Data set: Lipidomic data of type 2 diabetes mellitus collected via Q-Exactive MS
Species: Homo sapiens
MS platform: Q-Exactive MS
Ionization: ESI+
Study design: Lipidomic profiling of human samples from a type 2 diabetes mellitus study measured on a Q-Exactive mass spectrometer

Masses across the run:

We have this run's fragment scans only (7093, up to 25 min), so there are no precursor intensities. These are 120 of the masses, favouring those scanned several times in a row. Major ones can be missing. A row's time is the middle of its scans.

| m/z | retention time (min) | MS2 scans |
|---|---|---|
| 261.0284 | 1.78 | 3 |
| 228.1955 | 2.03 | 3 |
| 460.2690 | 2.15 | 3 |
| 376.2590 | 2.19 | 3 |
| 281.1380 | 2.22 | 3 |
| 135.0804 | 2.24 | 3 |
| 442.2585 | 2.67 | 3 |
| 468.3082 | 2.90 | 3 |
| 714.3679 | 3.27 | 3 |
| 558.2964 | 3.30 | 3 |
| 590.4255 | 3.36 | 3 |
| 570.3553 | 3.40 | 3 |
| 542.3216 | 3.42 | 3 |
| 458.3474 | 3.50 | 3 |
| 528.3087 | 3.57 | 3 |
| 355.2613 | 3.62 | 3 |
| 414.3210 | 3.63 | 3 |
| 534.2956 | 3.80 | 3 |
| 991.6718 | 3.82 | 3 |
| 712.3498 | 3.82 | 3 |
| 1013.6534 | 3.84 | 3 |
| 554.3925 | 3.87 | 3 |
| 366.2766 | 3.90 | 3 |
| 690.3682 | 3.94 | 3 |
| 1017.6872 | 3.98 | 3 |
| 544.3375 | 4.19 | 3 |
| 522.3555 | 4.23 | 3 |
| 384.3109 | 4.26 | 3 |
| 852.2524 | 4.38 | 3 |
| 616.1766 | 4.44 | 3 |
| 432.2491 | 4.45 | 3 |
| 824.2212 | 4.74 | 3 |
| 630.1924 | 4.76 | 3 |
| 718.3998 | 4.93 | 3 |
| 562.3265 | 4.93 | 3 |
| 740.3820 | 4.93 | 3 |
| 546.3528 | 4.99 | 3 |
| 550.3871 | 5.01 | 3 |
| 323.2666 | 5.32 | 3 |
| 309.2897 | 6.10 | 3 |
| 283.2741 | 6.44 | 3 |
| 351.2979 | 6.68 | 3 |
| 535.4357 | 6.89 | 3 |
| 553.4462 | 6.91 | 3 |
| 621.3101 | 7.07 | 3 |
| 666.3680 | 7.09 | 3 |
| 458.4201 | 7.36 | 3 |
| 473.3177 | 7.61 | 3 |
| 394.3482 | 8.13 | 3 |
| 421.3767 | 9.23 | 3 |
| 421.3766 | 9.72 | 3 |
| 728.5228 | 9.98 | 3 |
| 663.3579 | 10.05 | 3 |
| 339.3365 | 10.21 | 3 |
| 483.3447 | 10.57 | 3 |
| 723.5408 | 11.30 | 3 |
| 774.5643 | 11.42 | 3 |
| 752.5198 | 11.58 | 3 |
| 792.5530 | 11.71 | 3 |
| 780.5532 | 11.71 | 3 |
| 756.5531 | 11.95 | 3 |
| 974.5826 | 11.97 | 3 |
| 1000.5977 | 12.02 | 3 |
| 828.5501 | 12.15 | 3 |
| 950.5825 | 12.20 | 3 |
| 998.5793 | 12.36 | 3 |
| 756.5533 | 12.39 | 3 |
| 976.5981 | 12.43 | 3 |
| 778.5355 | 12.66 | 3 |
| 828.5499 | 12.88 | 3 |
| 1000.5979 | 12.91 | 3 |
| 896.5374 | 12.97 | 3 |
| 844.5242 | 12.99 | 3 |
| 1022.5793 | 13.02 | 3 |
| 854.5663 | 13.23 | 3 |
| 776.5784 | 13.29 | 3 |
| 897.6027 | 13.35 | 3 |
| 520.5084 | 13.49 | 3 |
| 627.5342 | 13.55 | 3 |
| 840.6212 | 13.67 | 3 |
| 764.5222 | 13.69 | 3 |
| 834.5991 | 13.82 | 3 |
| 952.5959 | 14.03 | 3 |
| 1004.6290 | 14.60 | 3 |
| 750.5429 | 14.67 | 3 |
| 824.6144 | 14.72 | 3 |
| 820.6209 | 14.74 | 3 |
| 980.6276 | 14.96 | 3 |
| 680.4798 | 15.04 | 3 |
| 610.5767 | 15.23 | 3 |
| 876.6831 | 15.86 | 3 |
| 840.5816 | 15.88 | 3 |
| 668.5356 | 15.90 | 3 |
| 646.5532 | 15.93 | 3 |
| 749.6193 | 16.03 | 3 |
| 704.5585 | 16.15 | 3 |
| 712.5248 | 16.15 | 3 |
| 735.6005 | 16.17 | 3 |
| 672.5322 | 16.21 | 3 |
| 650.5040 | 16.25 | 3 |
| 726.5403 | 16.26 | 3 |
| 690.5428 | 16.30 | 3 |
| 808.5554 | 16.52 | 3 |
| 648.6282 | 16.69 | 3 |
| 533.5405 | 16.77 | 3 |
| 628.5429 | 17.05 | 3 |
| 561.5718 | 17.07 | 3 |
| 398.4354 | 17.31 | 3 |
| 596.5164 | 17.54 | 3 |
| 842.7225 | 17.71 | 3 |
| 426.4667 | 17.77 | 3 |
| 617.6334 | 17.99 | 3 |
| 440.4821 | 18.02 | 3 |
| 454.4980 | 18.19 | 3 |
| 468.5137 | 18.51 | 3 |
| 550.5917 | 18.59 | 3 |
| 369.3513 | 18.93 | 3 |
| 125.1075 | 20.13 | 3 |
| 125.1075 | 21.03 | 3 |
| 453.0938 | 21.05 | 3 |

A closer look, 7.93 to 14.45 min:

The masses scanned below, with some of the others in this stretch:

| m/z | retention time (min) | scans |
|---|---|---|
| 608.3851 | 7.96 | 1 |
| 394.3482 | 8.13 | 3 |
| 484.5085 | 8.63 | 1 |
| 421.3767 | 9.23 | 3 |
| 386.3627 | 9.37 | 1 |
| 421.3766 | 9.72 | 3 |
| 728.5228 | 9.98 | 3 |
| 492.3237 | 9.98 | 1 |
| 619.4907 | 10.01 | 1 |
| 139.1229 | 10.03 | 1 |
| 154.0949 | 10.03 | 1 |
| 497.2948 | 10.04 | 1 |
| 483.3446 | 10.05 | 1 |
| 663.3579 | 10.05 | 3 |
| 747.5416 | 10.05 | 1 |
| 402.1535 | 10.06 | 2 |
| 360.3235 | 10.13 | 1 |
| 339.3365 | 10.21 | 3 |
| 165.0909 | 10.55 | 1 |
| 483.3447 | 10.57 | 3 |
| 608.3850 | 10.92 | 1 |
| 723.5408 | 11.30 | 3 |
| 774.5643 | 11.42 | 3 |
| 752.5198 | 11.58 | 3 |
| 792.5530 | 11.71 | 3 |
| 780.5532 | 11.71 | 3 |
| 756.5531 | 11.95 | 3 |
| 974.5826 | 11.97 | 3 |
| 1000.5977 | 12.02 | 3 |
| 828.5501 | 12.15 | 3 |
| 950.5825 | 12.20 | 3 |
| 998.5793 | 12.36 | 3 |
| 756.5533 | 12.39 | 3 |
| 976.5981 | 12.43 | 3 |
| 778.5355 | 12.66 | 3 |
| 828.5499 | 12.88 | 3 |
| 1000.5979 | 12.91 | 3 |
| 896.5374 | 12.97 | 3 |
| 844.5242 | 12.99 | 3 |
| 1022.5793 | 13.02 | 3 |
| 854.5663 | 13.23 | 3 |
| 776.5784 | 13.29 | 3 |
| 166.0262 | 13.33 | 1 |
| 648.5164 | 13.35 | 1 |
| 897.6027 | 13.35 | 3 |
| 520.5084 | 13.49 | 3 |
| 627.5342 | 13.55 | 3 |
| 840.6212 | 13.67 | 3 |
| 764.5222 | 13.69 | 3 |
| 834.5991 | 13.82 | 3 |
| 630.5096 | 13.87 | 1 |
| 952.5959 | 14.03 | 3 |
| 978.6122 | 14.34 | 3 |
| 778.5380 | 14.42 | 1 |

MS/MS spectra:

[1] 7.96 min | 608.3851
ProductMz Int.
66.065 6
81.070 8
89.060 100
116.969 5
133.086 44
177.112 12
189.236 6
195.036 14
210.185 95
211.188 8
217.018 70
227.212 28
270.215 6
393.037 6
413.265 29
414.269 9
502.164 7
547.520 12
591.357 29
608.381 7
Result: Ion formula C26H58NO14+; adduct and structure open. Confidence 0.94. Class: Organooxygen compounds.
Annotated peaks: 608.381: C26H58NO14+ (precursor); 210.185: C13H24NO+; 177.112: C8H17O4+; 133.086: C6H13O3+; 89.060: C4H9O2+; 81.070: C6H9+

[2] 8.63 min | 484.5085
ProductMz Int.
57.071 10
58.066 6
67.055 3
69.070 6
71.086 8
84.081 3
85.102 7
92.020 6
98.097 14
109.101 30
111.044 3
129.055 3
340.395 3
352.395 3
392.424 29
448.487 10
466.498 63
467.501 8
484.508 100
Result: Ion C31H66NO2+, likely [M+H]+ of C31H65NO2; structure open. Confidence 0.90.
Annotated peaks: 484.508: C31H66NO2+ (precursor); 466.498: C31H64NO+ (loss of H2O); 352.395: C24H50N+; 340.395: C23H50N+; 109.101: C8H13+; 98.097: C6H12N+; 85.102: C6H13+; 84.081: C5H10N+; 71.086: C5H11+; 69.070: C5H9+; 67.055: C5H7+; 58.066: C3H8N+; 57.071: C4H9+

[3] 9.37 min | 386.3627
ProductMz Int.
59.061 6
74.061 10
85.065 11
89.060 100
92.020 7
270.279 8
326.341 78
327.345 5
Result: Ion formula C23H48NO3+; adduct and structure open. Confidence 0.95.
Annotated peaks: 270.279: C17H36NO+; 85.065: C5H9O+; 74.061: C3H8NO+

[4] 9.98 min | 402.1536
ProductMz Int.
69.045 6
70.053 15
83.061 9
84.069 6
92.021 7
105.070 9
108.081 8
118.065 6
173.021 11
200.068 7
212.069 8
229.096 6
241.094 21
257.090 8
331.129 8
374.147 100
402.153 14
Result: Fragments with one fitting formula: 118.065 C8H8N+, 108.081 C7H10N+, 105.070 C8H9+, 83.061 C4H7N2+, 69.045 C3H5N2+. No formula scored well. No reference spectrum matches.

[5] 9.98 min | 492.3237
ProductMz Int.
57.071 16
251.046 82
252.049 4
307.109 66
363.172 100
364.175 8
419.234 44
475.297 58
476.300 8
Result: Ion formula C28H47NO4P+; adduct and structure open.

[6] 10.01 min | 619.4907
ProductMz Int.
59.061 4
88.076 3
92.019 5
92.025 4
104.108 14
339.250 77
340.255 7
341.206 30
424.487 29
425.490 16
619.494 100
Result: Best ion formula, uncertain: C36H68NaO6+. Another ion of the same compound would help confirm this.

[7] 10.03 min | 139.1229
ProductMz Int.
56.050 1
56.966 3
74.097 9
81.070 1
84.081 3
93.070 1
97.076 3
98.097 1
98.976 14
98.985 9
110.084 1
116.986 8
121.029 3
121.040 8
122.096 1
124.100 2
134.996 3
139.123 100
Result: Best ion formula, uncertain: C8H15N2+. The call may need more than this one scan.

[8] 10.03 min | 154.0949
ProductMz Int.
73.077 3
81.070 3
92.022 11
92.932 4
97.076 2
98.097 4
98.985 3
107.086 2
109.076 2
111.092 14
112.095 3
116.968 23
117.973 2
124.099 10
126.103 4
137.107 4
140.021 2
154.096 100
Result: Fragments with one fitting formula: 73.077 C3H9N2+. No formula scored well. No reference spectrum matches.

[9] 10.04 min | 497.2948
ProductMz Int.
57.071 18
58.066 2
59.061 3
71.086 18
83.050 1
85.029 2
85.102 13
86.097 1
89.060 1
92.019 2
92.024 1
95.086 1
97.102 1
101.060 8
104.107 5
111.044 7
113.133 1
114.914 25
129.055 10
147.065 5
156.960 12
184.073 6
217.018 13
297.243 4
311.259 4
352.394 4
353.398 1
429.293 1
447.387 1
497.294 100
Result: Fragments with one fitting formula: 129.055 C6H9O3+, 111.044 C6H7O2+, 104.107 C5H14NO+, 101.060 C5H9O2+, 97.102 C7H13+, 95.086 C7H11+, 89.060 C4H9O2+, 85.102 C6H13+, 85.029 C4H5O2+, 83.050 C5H7O+, 71.086 C5H11+, 59.061 C2H7N2+. No formula scored well. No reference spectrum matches.

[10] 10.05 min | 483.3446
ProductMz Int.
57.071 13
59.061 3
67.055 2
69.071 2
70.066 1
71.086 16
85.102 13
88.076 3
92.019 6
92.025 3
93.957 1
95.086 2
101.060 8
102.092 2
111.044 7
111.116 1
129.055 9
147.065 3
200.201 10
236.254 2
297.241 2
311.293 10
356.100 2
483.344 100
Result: Ion C29H48NaO4+, likely [M+Na]+ of C29H48O4; structure open. Confidence 0.87. Class: Benzene and substituted derivatives. Another ion of the same compound would help confirm this.
Annotated peaks: 483.344: C29H48NaO4+ (precursor); 297.241: C16H34NaO3+; 147.065: C6H11O4+; 129.055: C6H9O3+; 111.116: C8H15+; 111.044: C6H7O2+; 101.060: C5H9O2+; 95.086: C7H11+; 92.025: C6H4O+•; 85.102: C6H13+; 71.086: C5H11+; 69.071: C5H9+; 67.055: C5H7+; 57.071: C4H9+

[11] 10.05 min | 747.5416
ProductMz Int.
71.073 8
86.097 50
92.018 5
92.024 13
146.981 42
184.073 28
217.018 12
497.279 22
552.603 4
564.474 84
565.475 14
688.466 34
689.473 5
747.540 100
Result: Ion formula C41H77N2NaO6P+; adduct and structure open.

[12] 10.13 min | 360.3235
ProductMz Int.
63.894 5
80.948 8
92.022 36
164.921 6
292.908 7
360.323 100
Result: Ion formula C22H43NNaO+; adduct and structure open. Another ion of the same compound would help confirm this.

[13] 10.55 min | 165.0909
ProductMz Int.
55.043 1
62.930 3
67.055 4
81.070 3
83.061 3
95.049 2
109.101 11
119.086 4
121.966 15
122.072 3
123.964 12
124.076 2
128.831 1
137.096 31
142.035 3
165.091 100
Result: Ion formula C10H13O2+; adduct and structure open. May be an in-source fragment. Confidence 0.98.
Annotated peaks: 165.091: C10H13O2+ (precursor); 137.096: C9H13O+ (loss of CO); 122.072: C8H10O+•; 119.086: C9H11+ (loss of CH2O2); 109.101: C8H13+ (loss of C2O2); 95.049: C6H7O+ (loss of C4H6O); 81.070: C6H9+ (loss of C4H4O2); 67.055: C5H7+ (loss of C5H6O2)

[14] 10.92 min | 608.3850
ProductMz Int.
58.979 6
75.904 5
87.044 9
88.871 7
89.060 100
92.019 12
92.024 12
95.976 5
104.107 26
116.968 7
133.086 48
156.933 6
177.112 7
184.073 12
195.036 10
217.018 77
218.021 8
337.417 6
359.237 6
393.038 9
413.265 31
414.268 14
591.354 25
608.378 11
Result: Ion formula C26H58NO14+; adduct and structure open. Confidence 0.94. Class: Organooxygen compounds.
Annotated peaks: 177.112: C8H17O4+; 133.086: C6H13O3+; 89.060: C4H9O2+; 87.044: C4H7O2+

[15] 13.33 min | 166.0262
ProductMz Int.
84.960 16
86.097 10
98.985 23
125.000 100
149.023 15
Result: Best ion formula, uncertain: C4H9NO4P+. Confidence 0.81.
Annotated peaks: 125.000: C2H6O4P+ (loss of C2H3N); 98.985: H4O4P+ (loss of C4H5N)

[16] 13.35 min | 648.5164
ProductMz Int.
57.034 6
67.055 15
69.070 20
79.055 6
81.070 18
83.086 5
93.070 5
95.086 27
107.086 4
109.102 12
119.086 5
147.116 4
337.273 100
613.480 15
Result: Ion formula C39H70NO6+; adduct and structure open.

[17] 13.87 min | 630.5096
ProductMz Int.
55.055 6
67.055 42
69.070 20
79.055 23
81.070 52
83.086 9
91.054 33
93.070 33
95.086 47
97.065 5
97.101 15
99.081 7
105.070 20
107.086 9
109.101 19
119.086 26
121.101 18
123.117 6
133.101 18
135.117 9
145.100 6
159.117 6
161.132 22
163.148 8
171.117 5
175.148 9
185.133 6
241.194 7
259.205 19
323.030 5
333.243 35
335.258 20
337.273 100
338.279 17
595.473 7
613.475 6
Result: Lipid: DG 36:6 (C39H64O5, [M+NH4]+). Sum composition; the individual chains are not resolved.
Annotated peaks: 595.473: C39H63O4+ (loss of H2O + NH3); 333.243: C21H33O3+; 185.133: C14H17+; 175.148: C13H19+; 171.117: C13H15+; 163.148: C12H19+; 161.132: C12H17+; 159.117: C12H15+; 135.117: C10H15+; 133.101: C10H13+; 123.117: C9H15+; 121.101: C9H13+; 119.086: C9H11+; 109.101: C8H13+; 107.086: C8H11+; 105.070: C8H9+; 99.081: C6H11O+; 97.101: C7H13+; 97.065: C6H9O+; 95.086: C7H11+; 93.070: C7H9+; 91.054: C7H7+; 83.086: C6H11+; 81.070: C6H9+; 79.055: C6H7+; 69.070: C5H9+; 67.055: C5H7+; 55.055: C4H7+

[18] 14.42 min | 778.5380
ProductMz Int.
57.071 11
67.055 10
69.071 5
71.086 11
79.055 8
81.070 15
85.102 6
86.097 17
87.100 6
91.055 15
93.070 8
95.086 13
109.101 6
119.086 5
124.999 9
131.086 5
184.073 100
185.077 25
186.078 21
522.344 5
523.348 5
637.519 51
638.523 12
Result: Ion formula C44H77NO8P+; adduct and structure open. Confidence 0.98. Class: Glycerophospholipids.
Annotated peaks: 184.073: C5H15NO4P+; 131.086: C10H11+; 124.999: C2H6O4P+; 119.086: C9H11+; 109.101: C8H13+; 95.086: C7H11+; 93.070: C7H9+; 91.055: C7H7+; 86.097: C5H12N+; 85.102: C6H13+; 81.070: C6H9+; 79.055: C6H7+; 71.086: C5H11+; 69.071: C5H9+; 67.055: C5H7+; 57.071: C4H9+

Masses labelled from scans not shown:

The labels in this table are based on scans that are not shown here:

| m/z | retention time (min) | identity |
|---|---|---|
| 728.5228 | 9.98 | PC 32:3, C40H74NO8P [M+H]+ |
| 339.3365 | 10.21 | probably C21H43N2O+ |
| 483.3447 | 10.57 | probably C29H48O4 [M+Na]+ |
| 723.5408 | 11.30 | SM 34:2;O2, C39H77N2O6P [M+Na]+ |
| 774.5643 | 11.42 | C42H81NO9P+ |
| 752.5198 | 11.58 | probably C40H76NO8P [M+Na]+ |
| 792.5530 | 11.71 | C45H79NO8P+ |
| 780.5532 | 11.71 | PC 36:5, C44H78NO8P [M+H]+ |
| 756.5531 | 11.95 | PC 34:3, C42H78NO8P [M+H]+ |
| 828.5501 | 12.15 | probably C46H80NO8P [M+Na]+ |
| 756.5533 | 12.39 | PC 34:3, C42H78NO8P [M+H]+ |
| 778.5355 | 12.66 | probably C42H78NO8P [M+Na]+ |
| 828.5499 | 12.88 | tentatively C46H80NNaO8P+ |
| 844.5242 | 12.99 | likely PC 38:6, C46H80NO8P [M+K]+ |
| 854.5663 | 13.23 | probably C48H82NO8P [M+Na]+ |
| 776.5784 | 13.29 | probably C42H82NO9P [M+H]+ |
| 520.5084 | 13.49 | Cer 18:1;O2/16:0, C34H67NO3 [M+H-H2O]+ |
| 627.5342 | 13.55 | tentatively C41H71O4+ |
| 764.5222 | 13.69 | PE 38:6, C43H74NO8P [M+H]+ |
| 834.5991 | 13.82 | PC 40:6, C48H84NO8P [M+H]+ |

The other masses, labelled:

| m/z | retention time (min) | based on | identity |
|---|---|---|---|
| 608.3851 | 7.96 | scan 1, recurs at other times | C26H58NO14+ (perhaps background, or a peak's tail) |
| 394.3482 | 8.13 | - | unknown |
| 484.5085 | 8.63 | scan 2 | probably C31H65NO2 [M+H]+ |
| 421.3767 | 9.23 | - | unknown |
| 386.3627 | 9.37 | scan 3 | C23H48NO3+ |
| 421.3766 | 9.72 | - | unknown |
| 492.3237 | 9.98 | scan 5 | probably C28H47NO4P+ |
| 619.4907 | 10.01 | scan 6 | tentatively C36H68NaO6+ |
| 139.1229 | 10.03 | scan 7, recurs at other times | tentatively C8H15N2+ (perhaps background, or a peak's tail) |
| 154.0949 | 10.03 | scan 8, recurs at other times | unknown (perhaps background, or a peak's tail) |
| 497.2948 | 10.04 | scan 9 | unknown |
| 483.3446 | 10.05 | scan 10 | probably C29H48O4 [M+Na]+ |
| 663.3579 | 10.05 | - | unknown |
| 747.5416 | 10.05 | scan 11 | probably C41H77N2NaO6P+ |
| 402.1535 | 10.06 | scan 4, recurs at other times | unknown (perhaps background, or a peak's tail) |
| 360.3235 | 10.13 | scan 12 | probably C22H43NNaO+ |
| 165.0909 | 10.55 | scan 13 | C10H13O2+ |
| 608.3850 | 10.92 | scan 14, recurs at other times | C26H58NO14+ (perhaps background, or a peak's tail) |
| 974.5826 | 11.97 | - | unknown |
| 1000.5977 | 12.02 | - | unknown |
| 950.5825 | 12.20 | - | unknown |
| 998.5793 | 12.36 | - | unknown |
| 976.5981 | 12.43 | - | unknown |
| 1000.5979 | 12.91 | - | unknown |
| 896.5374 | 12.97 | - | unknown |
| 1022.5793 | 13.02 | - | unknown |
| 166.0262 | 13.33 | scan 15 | tentatively C4H9NO4P+ |
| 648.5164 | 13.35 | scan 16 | probably C39H70NO6+ |
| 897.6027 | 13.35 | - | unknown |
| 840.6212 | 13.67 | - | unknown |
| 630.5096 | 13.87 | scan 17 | DG 36:6, C39H64O5 [M+NH4]+ |
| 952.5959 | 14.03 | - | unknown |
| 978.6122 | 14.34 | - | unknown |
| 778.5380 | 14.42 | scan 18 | C44H77NO8P+ |